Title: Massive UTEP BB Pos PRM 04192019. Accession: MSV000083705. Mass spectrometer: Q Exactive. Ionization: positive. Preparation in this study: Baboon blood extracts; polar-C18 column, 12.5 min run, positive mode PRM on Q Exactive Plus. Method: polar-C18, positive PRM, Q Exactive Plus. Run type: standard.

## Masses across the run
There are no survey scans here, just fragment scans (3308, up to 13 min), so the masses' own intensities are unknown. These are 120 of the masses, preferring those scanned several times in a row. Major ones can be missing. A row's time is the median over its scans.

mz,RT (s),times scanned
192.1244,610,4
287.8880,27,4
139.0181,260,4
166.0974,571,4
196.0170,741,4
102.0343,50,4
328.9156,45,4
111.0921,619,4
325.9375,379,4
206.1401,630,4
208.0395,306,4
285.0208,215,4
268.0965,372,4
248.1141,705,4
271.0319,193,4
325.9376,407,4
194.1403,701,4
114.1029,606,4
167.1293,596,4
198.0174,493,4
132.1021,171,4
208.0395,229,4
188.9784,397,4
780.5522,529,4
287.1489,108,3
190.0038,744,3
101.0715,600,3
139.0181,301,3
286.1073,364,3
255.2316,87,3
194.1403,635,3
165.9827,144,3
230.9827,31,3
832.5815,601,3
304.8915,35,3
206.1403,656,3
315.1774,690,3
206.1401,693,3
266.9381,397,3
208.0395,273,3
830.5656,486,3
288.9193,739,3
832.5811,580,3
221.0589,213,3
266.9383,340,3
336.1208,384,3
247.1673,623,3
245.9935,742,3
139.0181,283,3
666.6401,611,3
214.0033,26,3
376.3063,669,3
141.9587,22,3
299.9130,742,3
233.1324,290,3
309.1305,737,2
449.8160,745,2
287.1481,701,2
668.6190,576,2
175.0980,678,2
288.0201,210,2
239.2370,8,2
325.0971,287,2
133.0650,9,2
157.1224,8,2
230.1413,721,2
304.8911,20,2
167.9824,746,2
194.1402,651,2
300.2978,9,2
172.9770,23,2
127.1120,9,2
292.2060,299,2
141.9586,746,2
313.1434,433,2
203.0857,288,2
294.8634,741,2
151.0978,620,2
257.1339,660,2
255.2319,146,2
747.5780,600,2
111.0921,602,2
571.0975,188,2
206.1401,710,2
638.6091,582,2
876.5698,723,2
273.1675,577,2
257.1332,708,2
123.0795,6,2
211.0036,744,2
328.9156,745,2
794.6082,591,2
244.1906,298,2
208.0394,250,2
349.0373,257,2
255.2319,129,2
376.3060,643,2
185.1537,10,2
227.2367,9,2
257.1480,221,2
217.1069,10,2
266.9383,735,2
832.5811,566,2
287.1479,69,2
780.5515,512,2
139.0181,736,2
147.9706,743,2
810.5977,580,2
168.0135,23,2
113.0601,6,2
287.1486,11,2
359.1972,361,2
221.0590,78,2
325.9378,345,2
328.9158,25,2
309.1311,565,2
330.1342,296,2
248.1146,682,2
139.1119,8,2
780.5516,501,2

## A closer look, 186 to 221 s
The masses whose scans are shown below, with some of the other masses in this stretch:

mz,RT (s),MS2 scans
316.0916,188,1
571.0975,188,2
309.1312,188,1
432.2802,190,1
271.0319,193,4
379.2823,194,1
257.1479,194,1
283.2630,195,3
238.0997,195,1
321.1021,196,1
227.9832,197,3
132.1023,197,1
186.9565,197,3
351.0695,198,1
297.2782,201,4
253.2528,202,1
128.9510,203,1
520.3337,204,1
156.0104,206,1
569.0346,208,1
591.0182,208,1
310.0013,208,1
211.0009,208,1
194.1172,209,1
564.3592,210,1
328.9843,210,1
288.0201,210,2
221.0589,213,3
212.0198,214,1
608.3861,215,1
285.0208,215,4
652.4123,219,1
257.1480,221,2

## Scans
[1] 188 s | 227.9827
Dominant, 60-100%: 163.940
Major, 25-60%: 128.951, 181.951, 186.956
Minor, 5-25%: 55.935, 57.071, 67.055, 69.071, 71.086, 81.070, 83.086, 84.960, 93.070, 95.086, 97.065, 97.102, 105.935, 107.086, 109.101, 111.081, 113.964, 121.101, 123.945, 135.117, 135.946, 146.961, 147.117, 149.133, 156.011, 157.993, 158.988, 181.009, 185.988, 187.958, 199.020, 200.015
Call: No confident formula. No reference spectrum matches.

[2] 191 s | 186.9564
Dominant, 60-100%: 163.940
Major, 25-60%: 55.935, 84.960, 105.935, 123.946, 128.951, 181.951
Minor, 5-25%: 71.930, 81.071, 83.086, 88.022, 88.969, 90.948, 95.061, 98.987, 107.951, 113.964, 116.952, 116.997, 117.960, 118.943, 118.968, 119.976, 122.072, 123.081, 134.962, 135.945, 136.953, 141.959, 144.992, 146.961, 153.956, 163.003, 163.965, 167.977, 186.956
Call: Reads as inorganic or metal-containing ion. Confidence 0.80.

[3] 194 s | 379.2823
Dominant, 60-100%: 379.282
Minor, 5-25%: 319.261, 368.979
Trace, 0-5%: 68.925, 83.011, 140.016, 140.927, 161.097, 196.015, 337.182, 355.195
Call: Ion C21H40NaO4+, likely [M+Na]+ of C21H40O4; structure open. A better scan would help confirm this. Confidence 0.73.
Fragment ions:
- 379.282 C21H40NaO4+ precursor
- 319.261 C19H36NaO2+ loss of C2H4O2
- 161.097 C11H13O+
- 83.011 C2H4NaO2+

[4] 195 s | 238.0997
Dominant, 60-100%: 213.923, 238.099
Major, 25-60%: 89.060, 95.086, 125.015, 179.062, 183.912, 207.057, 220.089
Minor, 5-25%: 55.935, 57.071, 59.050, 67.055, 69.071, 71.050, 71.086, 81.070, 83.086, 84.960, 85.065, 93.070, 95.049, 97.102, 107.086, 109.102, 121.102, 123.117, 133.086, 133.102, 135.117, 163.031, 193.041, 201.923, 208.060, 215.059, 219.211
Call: Composition C13H17ClNO+; not identified further. Confidence 1.00. Likely class: Benzene and substituted derivatives.
Fragment ions:
- 238.099 C13H17ClNO+ precursor
- 220.089 C13H15ClN+ loss of H2O
- 207.057 C12H12ClO+ loss of CH5N
- 193.041 C11H10ClO+ loss of C2H7N
- 179.062 C11H12Cl+ loss of C2H5NO
- 163.031 C10H8Cl+ loss of C3H9NO
- 135.117 C10H15+
- 133.102 C10H13+
- 125.015 C7H6Cl+
- 123.117 C9H15+
- 121.102 C9H13+
- 109.102 C8H13+
- 107.086 C8H11+
- 97.102 C7H13+
- 95.086 C7H11+
- 95.049 C6H7O+
- 93.070 C7H9+
- 85.065 C5H9O+
- 83.086 C6H11+
- 81.070 C6H9+
- 71.086 C5H11+
- 71.050 C4H7O+
- 69.071 C5H9+
- 67.055 C5H7+
- 59.050 C3H7O+
- 57.071 C4H9+

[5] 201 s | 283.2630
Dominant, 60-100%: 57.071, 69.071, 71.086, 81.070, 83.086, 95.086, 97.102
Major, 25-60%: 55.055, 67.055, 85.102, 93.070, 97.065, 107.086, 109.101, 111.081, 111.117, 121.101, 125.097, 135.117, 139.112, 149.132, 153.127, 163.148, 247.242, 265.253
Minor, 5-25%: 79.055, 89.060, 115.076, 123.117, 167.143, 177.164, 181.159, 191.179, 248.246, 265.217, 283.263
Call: Composition C18H35O2+; not identified further. Confidence 1.00. Likely class: Fatty Acyls.
Fragment ions:
- 283.263 C18H35O2+ precursor
- 265.253 C18H33O+ loss of H2O
- 247.242 C18H31+ loss of 2 H2O
- 181.159 C12H21O+
- 167.143 C11H19O+
- 153.127 C10H17O+
- 149.132 C11H17+
- 139.112 C9H15O+
- 135.117 C10H15+
- 125.097 C8H13O+
- 123.117 C9H15+
- 121.101 C9H13+
- 115.076 C6H11O2+
- 111.117 C8H15+
- 111.081 C7H11O+
- 109.101 C8H13+
- 107.086 C8H11+
- 97.102 C7H13+
- 97.065 C6H9O+
- 95.086 C7H11+
- 93.070 C7H9+
- 85.102 C6H13+
- 83.086 C6H11+
- 81.070 C6H9+
- 79.055 C6H7+
- 71.086 C5H11+
- 69.071 C5H9+
- 67.055 C5H7+
- 57.071 C4H9+
- 55.055 C4H7+

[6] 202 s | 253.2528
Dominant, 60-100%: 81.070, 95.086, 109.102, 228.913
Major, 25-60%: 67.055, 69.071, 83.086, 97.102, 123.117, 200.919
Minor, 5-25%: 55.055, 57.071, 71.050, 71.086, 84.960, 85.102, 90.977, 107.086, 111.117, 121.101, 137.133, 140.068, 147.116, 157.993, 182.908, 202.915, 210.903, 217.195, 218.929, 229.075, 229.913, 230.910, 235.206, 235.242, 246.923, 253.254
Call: Ion C17H33O+, likely [M+H]+ of C17H32O; structure open. Confidence 0.79.
Fragment ions:
- 253.254 C17H33O+ precursor
- 235.242 C17H31+ loss of H2O
- 137.133 C10H17+
- 123.117 C9H15+
- 121.101 C9H13+
- 111.117 C8H15+
- 109.102 C8H13+
- 107.086 C8H11+
- 97.102 C7H13+
- 95.086 C7H11+
- 85.102 C6H13+
- 83.086 C6H11+
- 81.070 C6H9+
- 71.086 C5H11+
- 71.050 C4H7O+
- 69.071 C5H9+
- 67.055 C5H7+
- 57.071 C4H9+
- 55.055 C4H7+

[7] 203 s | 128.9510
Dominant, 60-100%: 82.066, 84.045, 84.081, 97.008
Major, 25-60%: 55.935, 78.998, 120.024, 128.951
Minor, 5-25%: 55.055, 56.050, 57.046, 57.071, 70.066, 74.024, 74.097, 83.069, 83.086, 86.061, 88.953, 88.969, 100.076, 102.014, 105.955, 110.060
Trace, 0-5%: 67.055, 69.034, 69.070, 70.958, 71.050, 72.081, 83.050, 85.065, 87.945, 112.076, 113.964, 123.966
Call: No confident formula. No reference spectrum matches.

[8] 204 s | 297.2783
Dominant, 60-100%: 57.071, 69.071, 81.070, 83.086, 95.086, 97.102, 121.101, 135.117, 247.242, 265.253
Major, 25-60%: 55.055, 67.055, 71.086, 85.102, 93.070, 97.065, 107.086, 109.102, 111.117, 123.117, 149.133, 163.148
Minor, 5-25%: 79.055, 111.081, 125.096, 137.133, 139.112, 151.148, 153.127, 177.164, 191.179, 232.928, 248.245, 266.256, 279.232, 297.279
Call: Composition C19H37O2+; not identified further. Confidence 1.00. Likely class: Fatty Acyls.
Fragment ions:
- 297.279 C19H37O2+ precursor
- 265.253 C18H33O+ loss of CH4O
- 247.242 C18H31+
- 163.148 C12H19+
- 153.127 C10H17O+
- 151.148 C11H19+
- 149.133 C11H17+
- 139.112 C9H15O+
- 137.133 C10H17+
- 135.117 C10H15+
- 125.096 C8H13O+
- 123.117 C9H15+
- 121.101 C9H13+
- 111.117 C8H15+
- 111.081 C7H11O+
- 109.102 C8H13+
- 107.086 C8H11+
- 97.102 C7H13+
- 97.065 C6H9O+
- 95.086 C7H11+
- 93.070 C7H9+
- 85.102 C6H13+
- 83.086 C6H11+
- 81.070 C6H9+
- 79.055 C6H7+
- 71.086 C5H11+
- 69.071 C5H9+
- 67.055 C5H7+
- 57.071 C4H9+
- 55.055 C4H7+

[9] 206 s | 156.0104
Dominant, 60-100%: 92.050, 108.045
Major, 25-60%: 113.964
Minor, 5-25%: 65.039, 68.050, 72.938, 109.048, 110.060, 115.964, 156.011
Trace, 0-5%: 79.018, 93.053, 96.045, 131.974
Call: Ion C6H6NO2S+, likely [M+H]+ of C6H5NO2S; structure open. Confidence 0.84.
Fragment ions:
- 156.011 C6H6NO2S+ precursor
- 113.964 C3NO2S+ loss of C3H6
- 108.045 C6H6NO+ loss of OS
- 92.050 C6H6N+ loss of O2S
- 68.050 C4H6N+ loss of C2O2S
- 65.039 C5H5+ loss of CHNO2S

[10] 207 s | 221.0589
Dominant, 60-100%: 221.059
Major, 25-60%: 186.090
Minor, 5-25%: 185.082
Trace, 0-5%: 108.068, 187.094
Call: Ion C10H10ClN4+, likely [M+H]+ of C10H9ClN4; structure open. Confidence 0.98.
Possible structures for C10H9ClN4 [M+H]+ (probability):
- 4-N-(6-chloropyridazin-3-yl)benzene-1,4-diamine, Nc1ccc(Nc2ccc(Cl)nn2)cc1 0.29
- 4-N-(5-chloropyrimidin-2-yl)benzene-1,4-diamine, Nc1ccc(Nc2ncc(Cl)cn2)cc1 0.04
- Nc1ccc(Nc2nccc(Cl)n2)cc1 (in silico) 0.03
- something else 0.64
Fragment ions:
- 221.059 C10H10ClN4+ precursor
- 186.090 C10H10N4+•
- 185.082 C10H9N4+ loss of HCl

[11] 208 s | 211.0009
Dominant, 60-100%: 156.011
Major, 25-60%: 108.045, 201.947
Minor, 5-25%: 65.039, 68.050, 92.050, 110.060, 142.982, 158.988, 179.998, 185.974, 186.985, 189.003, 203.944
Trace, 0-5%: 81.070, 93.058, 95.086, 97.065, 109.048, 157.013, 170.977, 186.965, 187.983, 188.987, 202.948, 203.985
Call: No confident formula. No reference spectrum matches.

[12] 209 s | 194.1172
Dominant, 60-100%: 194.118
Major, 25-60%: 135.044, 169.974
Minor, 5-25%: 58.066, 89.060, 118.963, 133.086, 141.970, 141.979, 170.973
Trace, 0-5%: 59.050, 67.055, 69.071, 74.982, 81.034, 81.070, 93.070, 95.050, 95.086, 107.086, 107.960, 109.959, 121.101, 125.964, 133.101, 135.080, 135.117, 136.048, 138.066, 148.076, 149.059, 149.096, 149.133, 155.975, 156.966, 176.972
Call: Ion C11H16NO2+, likely [M+H]+ of C11H15NO2; structure open. Confidence 0.80.
Possible structures for C11H15NO2 [M+H]+ (probability):
- 1,3-Benzodioxolylbutanamine, CCC(N)Cc1ccc2c(c1)OCO2 0.10
- CNC(C)Cc1cccc(C(=O)O)c1 (in silico) 0.05
- something else 0.85
Fragment ions:
- 194.118 C11H16NO2+ precursor
- 149.096 C10H13O+ loss of CH3NO
- 149.059 C9H9O2+ loss of C2H7N
- 148.076 C9H10NO+ loss of C2H6O
- 135.117 C10H15+ loss of CHNO2
- 135.080 C9H11O+ loss of C2H5NO
- 135.044 C8H7O2+ loss of C3H9N
- 133.101 C10H13+ loss of CH3NO2
- 121.101 C9H13+ loss of C2H3NO2
- 107.086 C8H11+ loss of C3H5NO2
- 95.086 C7H11+ loss of C4H5NO2
- 95.050 C6H7O+ loss of C5H9NO
- 93.070 C7H9+
- 81.070 C6H9+
- 81.034 C5H5O+
- 69.071 C5H9+
- 67.055 C5H7+
- 59.050 C3H7O+
- 58.066 C3H8N+

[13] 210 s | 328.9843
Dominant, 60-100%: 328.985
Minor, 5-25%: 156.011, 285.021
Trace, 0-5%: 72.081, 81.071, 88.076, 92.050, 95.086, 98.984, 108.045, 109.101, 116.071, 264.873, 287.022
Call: Low-mass fragments fit 116.071 C5H10NO2+, 88.076 C4H10NO+. No confident formula. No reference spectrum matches.

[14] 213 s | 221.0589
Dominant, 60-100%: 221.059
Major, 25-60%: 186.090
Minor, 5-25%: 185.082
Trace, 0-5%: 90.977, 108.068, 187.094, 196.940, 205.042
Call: Ion C10H10ClN4+, likely [M+H]+ of C10H9ClN4; structure open. Confidence 0.96.
Possible structures for C10H9ClN4 [M+H]+ (probability):
- 4-N-(6-chloropyridazin-3-yl)benzene-1,4-diamine, Nc1ccc(Nc2ccc(Cl)nn2)cc1 0.29
- 4-N-(5-chloropyrimidin-2-yl)benzene-1,4-diamine, Nc1ccc(Nc2ncc(Cl)cn2)cc1 0.04
- Nc1ccc(Nc2nccc(Cl)n2)cc1 (in silico) 0.03
- something else 0.64
Fragment ions:
- 221.059 C10H10ClN4+ precursor
- 186.090 C10H10N4+•
- 185.082 C10H9N4+ loss of HCl

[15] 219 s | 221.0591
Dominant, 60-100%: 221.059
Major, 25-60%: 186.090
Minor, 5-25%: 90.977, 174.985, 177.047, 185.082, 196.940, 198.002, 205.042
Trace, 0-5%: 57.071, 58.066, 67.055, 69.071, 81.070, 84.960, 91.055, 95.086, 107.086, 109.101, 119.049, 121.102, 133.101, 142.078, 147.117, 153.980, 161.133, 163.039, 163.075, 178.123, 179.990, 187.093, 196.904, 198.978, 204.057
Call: Composition C10H10ClN4+; not identified further. A better scan would help confirm this.

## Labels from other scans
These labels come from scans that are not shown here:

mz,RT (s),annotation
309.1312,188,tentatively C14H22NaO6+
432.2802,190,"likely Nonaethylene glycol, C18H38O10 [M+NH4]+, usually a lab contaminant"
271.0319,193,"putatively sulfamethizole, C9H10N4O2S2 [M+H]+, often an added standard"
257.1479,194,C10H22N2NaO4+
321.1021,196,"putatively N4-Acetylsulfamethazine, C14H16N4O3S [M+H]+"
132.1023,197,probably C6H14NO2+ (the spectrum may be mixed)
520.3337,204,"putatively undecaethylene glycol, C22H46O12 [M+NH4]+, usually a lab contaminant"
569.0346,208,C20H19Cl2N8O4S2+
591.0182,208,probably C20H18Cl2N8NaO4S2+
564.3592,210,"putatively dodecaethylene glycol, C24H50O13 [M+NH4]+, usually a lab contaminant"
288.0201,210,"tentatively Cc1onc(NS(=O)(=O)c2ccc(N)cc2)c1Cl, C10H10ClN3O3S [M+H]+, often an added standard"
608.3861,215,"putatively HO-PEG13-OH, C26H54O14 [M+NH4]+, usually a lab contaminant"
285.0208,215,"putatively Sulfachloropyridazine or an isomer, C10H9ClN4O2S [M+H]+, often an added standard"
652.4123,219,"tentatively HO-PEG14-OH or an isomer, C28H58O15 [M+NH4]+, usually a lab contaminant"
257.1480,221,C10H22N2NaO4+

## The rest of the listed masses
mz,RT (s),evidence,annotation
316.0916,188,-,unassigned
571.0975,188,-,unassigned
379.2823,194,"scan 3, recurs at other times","probably C21H40O4 [M+Na]+ (perhaps background, or a peak's tail)"
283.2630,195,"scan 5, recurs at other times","C18H35O2+ (perhaps background, or a peak's tail)"
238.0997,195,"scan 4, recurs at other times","C13H17ClNO+ (perhaps background, or a peak's tail)"
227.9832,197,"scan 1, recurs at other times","unassigned (perhaps background, or a peak's tail)"
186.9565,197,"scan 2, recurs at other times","probably an inorganic or metal-containing ion (perhaps background, or a peak's tail)"
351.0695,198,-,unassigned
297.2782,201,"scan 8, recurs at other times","C19H37O2+ (perhaps background, or a peak's tail)"
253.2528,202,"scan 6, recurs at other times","probably C17H32O [M+H]+ (perhaps background, or a peak's tail)"
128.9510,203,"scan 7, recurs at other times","unassigned (perhaps background, or a peak's tail)"
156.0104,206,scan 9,probably C6H5NO2S [M+H]+
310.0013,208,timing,"probably [M+Na]+ of the molecule that gives 288.0201 (tentatively Cc1onc(NS(=O)(=O)c2ccc(N)cc2)c1Cl), often an added standard"
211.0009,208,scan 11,unassigned
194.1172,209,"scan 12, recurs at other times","probably C11H15NO2 [M+H]+ (perhaps background, or a peak's tail)"
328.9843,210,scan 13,unassigned
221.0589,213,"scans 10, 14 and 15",probably C10H9ClN4 [M+H]+
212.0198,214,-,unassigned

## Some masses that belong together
- At 210 s, 2 masses probably come from one molecule, tentatively Cc1onc(NS(=O)(=O)c2ccc(N)cc2)c1Cl (C10H10ClN3O3S), often an added standard: 288.0201 [M+H]+ and 310.0013 [M+Na]+.